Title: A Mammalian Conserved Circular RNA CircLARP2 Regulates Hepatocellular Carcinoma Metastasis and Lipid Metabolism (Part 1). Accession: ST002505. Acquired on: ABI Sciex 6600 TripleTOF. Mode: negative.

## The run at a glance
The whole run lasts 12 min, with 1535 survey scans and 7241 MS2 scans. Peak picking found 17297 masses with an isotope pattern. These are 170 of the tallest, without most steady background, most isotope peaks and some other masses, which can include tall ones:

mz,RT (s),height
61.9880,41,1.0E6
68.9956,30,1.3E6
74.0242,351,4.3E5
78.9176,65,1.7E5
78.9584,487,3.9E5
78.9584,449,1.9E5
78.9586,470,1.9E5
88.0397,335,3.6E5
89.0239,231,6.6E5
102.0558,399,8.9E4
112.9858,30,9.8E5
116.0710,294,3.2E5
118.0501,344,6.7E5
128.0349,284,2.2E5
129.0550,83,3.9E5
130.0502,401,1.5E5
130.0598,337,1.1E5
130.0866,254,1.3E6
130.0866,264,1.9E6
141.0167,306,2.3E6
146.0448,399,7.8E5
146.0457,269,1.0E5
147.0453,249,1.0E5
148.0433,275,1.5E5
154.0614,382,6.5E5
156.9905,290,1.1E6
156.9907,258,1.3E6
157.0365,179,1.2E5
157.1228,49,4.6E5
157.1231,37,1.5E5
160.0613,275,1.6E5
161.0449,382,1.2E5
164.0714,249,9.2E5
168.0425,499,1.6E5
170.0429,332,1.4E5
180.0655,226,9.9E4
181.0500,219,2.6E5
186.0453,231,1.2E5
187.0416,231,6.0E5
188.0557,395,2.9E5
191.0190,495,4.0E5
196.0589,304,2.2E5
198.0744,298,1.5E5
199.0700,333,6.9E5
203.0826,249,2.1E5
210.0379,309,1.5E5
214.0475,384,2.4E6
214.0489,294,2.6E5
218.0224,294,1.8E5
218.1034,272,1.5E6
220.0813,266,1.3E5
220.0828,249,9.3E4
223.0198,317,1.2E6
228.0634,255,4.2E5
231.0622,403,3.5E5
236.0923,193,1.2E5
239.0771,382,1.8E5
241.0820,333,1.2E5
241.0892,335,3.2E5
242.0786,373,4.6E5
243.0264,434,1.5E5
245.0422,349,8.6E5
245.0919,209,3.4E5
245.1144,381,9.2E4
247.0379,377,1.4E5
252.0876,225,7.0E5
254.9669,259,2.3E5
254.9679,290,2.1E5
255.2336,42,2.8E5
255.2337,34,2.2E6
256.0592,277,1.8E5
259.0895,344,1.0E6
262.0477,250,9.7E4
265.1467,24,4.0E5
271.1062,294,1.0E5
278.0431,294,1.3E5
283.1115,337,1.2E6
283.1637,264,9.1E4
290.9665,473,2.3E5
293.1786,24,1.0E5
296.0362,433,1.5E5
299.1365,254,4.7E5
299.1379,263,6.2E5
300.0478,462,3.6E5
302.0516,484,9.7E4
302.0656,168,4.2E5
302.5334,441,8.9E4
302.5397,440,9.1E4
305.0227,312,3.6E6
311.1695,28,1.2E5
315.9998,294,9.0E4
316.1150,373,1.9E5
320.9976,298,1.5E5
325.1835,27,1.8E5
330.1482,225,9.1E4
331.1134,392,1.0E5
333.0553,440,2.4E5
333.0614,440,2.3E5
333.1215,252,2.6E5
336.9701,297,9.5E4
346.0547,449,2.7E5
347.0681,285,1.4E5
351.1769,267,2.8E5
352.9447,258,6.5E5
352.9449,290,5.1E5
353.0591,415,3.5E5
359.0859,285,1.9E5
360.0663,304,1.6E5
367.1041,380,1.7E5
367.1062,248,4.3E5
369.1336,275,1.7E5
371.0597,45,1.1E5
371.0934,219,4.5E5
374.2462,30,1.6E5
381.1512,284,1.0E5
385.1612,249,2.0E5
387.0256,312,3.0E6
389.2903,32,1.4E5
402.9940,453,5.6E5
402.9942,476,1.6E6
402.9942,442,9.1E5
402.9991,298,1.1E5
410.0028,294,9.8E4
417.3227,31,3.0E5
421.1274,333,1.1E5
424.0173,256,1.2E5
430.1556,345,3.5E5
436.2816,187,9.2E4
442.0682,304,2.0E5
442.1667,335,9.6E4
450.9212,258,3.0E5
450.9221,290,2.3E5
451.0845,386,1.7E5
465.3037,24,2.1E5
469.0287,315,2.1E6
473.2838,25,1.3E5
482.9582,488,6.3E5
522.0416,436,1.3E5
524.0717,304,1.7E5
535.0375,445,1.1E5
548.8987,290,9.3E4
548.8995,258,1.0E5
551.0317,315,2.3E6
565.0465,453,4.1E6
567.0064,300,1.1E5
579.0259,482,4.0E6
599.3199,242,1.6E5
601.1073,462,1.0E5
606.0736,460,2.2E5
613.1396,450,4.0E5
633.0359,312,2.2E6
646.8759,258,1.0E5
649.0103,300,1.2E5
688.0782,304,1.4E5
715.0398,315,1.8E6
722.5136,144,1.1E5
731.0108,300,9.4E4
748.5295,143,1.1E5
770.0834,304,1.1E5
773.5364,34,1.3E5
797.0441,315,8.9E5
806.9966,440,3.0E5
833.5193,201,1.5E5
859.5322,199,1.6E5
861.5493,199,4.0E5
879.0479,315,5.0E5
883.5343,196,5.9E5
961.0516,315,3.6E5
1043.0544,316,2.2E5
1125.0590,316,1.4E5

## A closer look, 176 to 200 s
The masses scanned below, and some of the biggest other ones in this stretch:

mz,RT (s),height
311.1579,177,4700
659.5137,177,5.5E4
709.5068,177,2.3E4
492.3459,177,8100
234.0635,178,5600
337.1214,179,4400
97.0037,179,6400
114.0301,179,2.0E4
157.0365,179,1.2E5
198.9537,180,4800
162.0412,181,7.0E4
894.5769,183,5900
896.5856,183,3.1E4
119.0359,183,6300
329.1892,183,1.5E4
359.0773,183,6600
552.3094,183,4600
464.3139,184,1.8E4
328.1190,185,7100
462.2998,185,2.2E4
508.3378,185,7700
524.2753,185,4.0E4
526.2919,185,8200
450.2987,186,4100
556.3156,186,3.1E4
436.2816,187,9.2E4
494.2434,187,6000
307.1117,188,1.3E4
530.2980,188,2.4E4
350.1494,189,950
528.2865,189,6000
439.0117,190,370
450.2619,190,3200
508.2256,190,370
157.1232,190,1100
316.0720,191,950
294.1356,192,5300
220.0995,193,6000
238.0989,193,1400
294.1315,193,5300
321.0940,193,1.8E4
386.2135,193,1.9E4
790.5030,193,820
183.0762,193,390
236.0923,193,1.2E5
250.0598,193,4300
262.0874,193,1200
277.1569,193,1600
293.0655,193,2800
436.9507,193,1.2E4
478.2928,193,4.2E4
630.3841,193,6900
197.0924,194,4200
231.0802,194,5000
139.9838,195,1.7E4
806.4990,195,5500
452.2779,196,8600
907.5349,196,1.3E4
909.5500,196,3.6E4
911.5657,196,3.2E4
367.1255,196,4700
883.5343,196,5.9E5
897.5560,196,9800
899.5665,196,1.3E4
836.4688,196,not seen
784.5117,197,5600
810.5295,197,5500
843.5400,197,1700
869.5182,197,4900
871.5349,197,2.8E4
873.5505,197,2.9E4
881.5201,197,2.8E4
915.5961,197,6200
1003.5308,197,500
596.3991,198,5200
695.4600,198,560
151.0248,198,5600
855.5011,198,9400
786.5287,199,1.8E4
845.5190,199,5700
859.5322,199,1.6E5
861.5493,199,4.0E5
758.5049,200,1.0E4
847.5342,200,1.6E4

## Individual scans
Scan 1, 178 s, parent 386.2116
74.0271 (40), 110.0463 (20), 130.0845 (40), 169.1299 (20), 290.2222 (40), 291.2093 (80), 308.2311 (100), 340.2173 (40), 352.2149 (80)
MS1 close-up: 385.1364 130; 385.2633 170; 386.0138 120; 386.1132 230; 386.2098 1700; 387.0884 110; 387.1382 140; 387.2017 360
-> Tentative composition C18H32N3O4S-. This scan alone may not settle the call.

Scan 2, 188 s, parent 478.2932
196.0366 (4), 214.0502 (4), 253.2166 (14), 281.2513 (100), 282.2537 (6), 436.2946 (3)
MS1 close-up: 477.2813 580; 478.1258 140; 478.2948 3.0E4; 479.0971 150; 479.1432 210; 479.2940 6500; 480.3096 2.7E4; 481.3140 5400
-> Level 3: LPE 18:1 | C23H46NO7P | [M-H]-. The chain is known only by its carbons and double bonds.
Assigned peaks: 196.0366 C5H11NO5P-; 253.2166 C16H29O2-

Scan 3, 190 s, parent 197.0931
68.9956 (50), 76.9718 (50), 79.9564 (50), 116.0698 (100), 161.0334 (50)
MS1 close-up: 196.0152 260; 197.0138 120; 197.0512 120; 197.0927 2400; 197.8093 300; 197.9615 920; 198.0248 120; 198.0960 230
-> Tentative composition C9H13N2O3-. Much of the strong signal is not assigned to this ion.

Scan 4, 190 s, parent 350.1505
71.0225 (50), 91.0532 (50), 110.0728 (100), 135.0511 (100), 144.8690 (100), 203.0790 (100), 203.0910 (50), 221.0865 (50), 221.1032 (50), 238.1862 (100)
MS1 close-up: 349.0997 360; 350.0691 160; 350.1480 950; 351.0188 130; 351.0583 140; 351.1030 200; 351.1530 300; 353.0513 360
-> Tentative composition C20H20N3O3-. This scan alone may not settle the call. Much of the strong signal is not assigned to this ion.

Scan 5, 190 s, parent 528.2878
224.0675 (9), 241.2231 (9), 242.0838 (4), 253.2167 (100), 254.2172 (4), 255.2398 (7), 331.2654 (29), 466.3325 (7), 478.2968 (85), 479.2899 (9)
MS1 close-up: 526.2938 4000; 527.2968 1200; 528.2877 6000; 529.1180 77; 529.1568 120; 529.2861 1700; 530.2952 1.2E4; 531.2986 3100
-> Probably LPC 16:1, C24H48NO7P, as [M+Cl]-. Estimated probability 0.76.
Assigned peaks: 253.2167 C16H29O2-; 331.2654 C22H35O2-

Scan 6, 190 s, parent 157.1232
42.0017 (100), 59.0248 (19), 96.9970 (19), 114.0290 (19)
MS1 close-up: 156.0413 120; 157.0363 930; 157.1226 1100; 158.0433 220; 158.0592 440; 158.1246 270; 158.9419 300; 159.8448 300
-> The ion is C9H17O2-. Much of the strong signal is not assigned to this ion. The spectrum may be mixed.

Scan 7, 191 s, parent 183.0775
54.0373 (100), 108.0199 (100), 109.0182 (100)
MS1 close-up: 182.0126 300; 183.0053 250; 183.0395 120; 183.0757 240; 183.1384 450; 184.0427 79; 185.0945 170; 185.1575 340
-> Tentative composition C8H11N2O3-. Much of the strong signal is not assigned to this ion. The spectrum may be mixed.

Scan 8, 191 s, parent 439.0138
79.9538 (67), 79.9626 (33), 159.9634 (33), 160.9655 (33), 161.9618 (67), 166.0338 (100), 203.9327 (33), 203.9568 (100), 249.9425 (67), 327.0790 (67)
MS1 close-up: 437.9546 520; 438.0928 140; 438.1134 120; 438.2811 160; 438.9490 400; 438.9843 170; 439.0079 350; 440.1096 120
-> Reads as inorganic or metal-containing ion. Estimated probability 0.65.

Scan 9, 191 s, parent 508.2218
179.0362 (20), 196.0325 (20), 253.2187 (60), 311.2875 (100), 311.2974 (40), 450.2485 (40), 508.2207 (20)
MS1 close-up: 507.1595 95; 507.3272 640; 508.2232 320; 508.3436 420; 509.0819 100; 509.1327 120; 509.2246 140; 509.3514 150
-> Candidate ion formulas, none certain: C22H40NO8P2- 0.20. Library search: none. The spectrum may be mixed.

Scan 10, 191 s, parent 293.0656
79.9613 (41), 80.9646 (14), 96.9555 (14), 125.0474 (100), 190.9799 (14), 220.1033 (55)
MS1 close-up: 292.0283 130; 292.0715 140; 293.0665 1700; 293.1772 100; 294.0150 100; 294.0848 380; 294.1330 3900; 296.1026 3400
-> [M+Cl]- of C9H14N4O5; best candidate, uncertain: Acadesine, NC(=O)c1ncn(C2OC(CO)C(O)C2O)c1N. Much of the strong signal is not assigned to this ion.

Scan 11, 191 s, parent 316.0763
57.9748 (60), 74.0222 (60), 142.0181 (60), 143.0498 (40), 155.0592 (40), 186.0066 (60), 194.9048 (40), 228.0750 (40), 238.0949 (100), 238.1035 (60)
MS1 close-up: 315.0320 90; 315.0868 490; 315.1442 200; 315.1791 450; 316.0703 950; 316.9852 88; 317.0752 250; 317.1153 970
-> Formula: undetermined. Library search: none.

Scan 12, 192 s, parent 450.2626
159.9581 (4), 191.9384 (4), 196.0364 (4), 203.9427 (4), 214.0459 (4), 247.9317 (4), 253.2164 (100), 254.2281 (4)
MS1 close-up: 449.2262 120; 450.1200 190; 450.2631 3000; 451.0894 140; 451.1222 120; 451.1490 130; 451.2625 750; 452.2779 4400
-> lysophosphatidylethanolamine; LPE 16:1; C21H42NO7P; [M-H]-.
Assigned peaks: 253.2164 C16H29O2-

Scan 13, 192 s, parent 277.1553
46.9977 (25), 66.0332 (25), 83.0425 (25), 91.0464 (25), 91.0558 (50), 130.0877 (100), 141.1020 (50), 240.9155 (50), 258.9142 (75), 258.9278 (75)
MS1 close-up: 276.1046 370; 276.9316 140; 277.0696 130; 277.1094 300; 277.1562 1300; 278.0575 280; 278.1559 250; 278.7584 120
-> [M-H]- of C15H22N2O3; a weak lead is Phenylalanylisoleucine, CCC(C)C(NC(=O)C(N)Cc1ccccc1)C(=O)O or something close to it.

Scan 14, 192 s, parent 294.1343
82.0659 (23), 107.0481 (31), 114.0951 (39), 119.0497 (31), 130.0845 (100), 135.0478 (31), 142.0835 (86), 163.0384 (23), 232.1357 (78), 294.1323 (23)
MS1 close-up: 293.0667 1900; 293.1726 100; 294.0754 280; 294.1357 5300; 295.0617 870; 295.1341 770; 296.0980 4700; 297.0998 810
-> C15H20NO5-; most likely C15H21NO5 as [M-H]-. No structure assigned.

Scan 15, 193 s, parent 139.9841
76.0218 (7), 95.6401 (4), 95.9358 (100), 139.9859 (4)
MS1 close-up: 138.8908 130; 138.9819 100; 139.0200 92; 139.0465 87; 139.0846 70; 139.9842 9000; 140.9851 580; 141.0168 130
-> Tentative composition C2H6NO2S2-. This scan alone may not settle the call.

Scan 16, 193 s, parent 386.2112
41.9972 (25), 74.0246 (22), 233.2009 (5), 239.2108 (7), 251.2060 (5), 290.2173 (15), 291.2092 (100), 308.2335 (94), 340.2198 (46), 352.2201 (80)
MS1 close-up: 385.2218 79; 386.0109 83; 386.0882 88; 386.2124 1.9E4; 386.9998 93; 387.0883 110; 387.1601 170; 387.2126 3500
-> C18H32N3O4S-; most likely C18H33N3O4S as [M-H]-. No structure assigned.

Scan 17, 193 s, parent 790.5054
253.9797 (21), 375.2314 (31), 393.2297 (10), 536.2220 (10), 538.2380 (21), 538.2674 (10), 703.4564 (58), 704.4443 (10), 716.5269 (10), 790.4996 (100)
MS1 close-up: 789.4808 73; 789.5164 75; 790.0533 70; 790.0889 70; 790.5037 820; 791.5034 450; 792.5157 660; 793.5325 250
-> The ion is C44H73NO9P-. This scan alone may not settle the call.

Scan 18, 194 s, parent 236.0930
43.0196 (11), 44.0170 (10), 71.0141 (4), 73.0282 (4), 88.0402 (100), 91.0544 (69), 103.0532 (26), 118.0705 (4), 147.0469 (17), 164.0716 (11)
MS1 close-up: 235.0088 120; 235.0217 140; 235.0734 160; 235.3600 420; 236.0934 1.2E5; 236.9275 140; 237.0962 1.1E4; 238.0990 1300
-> Putatively N-lactoyl-phenylalanine (C12H15NO4, [M-H]-): CC(O)C(=O)NC(Cc1ccccc1)C(=O)O. Compound class: Organic acids and derivatives > Carboxylic acids and derivatives.
Assigned peaks: 43.0196 C2H3O-; 71.0141 C3H3O2-; 73.0282 C3H5O2-; 88.0402 C3H6NO2-; 91.0544 C7H7- from *Cc1ccccc1; 164.0716 C9H10NO2- from *NC(Cc1ccccc1)C(=O)O

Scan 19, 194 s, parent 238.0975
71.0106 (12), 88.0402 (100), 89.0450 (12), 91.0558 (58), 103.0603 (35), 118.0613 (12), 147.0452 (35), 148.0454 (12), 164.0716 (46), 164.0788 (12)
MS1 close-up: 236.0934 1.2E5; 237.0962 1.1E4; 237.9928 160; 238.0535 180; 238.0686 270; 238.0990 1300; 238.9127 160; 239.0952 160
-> Fragments with one fitting formula: 91.0558 C7H7-, 88.0402 C3H6NO2-. Formula: undetermined. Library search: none. The spectrum may be mixed.

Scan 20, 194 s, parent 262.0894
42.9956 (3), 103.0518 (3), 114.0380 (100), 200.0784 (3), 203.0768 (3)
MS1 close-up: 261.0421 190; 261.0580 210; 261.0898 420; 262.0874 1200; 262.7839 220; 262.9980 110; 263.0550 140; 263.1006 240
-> Candidate ion formulas, none certain: C14H16NO2S- 0.15. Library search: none.

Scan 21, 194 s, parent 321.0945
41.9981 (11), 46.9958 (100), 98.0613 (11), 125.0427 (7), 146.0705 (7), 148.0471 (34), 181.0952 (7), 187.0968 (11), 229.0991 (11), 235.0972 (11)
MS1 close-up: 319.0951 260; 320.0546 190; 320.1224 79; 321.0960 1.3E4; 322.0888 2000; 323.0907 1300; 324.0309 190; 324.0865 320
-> Likely CSCCC(NC(=O)C(CCSC)NC(C)=O)C(=O)O or a close isomer (C12H22N2O4S2, [M-H]-). Estimated probability 0.72. Likely class: Carboxylic acids and derivatives.
Assigned peaks: 41.9981 CNO-; 46.9958 CH3S-; 98.0613 C5H8NO-; 125.0427 C7H9S-; 187.0968 C9H15O4-

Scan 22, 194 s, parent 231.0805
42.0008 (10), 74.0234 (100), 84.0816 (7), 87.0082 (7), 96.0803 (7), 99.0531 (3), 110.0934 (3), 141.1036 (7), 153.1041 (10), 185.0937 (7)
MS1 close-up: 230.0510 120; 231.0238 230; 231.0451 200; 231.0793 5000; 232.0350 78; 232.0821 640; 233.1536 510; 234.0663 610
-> C9H15N2O3S-; most likely C9H16N2O3S as [M-H]-. No structure assigned. Estimated probability 0.91. Likely class: Carboxylic acids and derivatives.
Assigned peaks: 74.0234 C2H4NO2-; 84.0816 C5H10N-; 87.0082 C3H3O3-; 141.1036 C7H13N2O- loss of C2H2O2S; 153.1041 C8H13N2O- loss of CH2O2S; 185.0937 C8H13N2O3- loss of CH2S
Structure candidates for C9H16N2O3S [M-H]-, most likely first: CCCC1NC(C(=O)NCC(=O)O)CS1 (in silico), p=0.09; CC(C)C1NC(C(=O)NCC(=O)O)CS1 (in silico), p=0.05; CC1NC(C(=O)NCC(=O)O)C(C)(C)S1 (in silico), p=0.03; not listed, p=0.83

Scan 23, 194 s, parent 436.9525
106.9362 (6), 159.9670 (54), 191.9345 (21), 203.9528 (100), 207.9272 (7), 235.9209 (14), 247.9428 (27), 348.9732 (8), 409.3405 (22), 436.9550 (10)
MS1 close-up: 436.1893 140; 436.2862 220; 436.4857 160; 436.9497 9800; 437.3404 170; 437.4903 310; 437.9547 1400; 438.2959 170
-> Reads as inorganic or metal-containing ion. Estimated probability 0.80.

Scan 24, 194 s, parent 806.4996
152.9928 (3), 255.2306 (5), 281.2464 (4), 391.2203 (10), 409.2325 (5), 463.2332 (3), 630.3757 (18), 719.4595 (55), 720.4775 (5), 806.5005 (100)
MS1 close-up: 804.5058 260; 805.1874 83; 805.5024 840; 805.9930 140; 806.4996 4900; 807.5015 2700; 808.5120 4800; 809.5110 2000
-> The ion is C44H73NO10P-.

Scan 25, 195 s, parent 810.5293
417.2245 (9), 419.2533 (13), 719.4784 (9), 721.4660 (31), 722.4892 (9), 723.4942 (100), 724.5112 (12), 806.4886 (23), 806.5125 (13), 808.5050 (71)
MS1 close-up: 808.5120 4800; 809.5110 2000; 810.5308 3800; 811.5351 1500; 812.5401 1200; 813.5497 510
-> C44H77NO10P-; most likely C44H78NO10P as [M-H]-. No structure assigned. Estimated probability 0.75. Likely class: Glycerophospholipids.
Assigned peaks: 723.4942 C41H72O8P- loss of C3H5NO2

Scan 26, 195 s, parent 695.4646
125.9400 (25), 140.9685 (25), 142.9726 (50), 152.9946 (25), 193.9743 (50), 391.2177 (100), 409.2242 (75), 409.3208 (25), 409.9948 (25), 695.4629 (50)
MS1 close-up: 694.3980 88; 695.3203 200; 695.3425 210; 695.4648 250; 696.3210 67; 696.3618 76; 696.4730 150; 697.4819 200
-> Tentative composition C39H68O8P-. The spectrum may be mixed.

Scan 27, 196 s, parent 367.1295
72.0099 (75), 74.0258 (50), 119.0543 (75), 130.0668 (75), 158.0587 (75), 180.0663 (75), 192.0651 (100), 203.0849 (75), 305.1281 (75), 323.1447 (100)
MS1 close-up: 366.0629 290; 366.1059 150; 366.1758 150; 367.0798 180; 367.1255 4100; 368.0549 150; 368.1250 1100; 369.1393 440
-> C20H19N2O5-; most likely C20H20N2O5 as [M-H]-. No structure assigned. Estimated probability 0.95. Likely class: Carboxylic acids and derivatives.
Assigned peaks: 72.0099 C2H2NO2-; 74.0258 C2H4NO2-; 130.0668 C9H8N-; 180.0663 C9H10NO3-; 192.0651 C10H10NO3-; 203.0849 C16H11-; 305.1281 C19H17N2O2- loss of CH2O3

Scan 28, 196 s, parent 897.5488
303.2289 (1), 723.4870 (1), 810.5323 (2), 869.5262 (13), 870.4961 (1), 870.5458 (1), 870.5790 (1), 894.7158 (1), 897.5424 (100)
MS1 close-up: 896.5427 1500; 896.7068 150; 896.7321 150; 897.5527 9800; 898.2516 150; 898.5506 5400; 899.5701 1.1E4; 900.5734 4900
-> Tentative composition C46H83NaO13P-. Another ion of the same compound would help confirm this.

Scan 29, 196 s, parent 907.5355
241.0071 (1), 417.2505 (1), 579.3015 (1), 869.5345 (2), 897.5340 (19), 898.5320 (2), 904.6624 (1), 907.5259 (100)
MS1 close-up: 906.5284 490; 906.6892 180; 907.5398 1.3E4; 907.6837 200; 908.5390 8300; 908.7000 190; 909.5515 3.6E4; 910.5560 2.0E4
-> Tentative composition C49H80O13P-.

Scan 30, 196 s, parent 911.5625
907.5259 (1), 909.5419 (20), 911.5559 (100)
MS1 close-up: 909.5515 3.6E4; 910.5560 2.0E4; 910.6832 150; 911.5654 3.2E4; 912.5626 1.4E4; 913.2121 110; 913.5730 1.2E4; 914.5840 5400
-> Tentatively the lipid PI 40:6 (C49H83O13P, [M-H]-). What was isolated is the M+2 isotope of that ion. Estimated probability 0.55.

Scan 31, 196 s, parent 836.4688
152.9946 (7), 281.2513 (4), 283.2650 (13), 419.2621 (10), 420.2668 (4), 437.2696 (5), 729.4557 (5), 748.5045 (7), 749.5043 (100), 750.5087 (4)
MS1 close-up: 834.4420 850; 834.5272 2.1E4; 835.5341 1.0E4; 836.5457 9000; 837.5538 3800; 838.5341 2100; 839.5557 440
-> Tentative composition C44H71NO12P-.

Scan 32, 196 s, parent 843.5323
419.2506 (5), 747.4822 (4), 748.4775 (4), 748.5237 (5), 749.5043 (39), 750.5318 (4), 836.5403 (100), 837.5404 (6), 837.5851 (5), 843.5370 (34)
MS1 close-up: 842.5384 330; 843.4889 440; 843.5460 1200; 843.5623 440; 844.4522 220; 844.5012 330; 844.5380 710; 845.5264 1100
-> Tentative composition C45H80O12P-. Another ion of the same compound would help confirm this. Much of the strong signal is not assigned to this ion.

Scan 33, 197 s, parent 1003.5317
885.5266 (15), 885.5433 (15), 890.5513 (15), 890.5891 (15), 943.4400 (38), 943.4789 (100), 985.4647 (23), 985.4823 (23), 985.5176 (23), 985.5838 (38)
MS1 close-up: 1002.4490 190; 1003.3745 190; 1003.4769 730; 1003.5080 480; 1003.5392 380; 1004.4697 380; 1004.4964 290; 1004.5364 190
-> Formula: undetermined. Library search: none. The spectrum may be mixed.

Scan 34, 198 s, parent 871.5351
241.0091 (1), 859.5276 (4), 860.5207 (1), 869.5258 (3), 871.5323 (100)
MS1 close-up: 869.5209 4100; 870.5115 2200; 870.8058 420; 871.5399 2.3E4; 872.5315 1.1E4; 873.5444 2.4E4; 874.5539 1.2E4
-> Tentative composition C46H80O13P-. This scan alone may not settle the call.

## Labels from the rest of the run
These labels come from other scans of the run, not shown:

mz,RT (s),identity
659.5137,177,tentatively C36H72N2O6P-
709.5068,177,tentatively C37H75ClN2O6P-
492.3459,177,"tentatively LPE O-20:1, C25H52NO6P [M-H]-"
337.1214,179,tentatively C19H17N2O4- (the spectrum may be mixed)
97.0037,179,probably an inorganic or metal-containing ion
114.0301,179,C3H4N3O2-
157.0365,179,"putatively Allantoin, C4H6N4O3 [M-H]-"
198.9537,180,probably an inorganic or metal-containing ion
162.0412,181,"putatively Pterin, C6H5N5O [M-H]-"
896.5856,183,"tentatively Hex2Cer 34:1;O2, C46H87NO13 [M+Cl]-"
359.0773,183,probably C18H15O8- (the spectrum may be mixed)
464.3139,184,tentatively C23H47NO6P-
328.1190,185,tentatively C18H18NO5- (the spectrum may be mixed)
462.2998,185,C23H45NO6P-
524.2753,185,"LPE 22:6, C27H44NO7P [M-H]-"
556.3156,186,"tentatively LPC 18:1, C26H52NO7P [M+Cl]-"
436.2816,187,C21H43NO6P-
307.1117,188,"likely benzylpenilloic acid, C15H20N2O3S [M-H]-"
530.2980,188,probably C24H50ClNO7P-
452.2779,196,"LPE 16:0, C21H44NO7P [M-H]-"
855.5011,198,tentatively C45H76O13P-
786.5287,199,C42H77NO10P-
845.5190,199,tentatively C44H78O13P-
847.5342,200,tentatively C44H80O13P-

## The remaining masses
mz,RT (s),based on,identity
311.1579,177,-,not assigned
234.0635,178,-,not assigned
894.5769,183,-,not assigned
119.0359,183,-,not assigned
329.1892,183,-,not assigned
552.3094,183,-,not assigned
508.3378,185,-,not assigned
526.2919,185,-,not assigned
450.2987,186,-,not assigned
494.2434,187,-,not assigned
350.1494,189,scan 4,tentatively C20H20N3O3- (the spectrum may be mixed)
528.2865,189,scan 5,"likely LPC 16:1, C24H48NO7P [M+Cl]-"
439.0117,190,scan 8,probably an inorganic or metal-containing ion
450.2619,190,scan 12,"LPE 16:1, C21H42NO7P [M-H]-"
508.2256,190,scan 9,not assigned
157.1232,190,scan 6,probably C9H17O2- (the spectrum may be mixed)
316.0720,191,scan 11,not assigned
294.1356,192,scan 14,probably C15H21NO5 [M-H]-
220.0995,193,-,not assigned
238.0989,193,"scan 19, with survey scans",probably an isotope peak of 236.0923
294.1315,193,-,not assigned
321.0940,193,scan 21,"likely CSCCC(NC(=O)C(CCSC)NC(C)=O)C(=O)O or an isomer, C12H22N2O4S2 [M-H]-"
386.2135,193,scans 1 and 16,probably C18H33N3O4S [M-H]-
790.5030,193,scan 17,probably C44H73NO9P-
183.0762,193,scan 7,tentatively C8H11N2O3- (the spectrum may be mixed)
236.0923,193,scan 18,"putatively N-lactoyl-phenylalanine, C12H15NO4 [M-H]-"
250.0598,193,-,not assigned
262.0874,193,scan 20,not assigned
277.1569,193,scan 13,"tentatively Phenylalanylisoleucine or an isomer, C15H22N2O3 [M-H]-"
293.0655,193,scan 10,"tentatively Acadesine, C9H14N4O5 [M+Cl]- (the spectrum may be mixed)"
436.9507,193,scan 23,probably an inorganic or metal-containing ion
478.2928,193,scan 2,"LPE 18:1, C23H46NO7P [M-H]-"
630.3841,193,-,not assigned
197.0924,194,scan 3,tentatively C9H13N2O3- (the spectrum may be mixed)
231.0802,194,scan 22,probably C9H16N2O3S [M-H]-
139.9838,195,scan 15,tentatively C2H6NO2S2-
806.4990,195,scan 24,probably C44H73NO10P-
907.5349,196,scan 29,tentatively C49H80O13P-
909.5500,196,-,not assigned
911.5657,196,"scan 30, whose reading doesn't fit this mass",not assigned
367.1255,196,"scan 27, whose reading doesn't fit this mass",not assigned
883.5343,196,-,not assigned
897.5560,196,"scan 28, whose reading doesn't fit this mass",not assigned
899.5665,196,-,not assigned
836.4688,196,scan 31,"tentatively C44H71NO12P- (not in the survey scan, so doubtful)"
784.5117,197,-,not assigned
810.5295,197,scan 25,probably C44H78NO10P [M-H]-
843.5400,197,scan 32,tentatively C45H80O12P- (the spectrum may be mixed)
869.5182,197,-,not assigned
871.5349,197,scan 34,tentatively C46H80O13P-
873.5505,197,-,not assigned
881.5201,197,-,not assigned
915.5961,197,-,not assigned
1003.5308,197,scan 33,not assigned
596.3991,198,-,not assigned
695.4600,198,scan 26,tentatively C39H68O8P- (the spectrum may be mixed)
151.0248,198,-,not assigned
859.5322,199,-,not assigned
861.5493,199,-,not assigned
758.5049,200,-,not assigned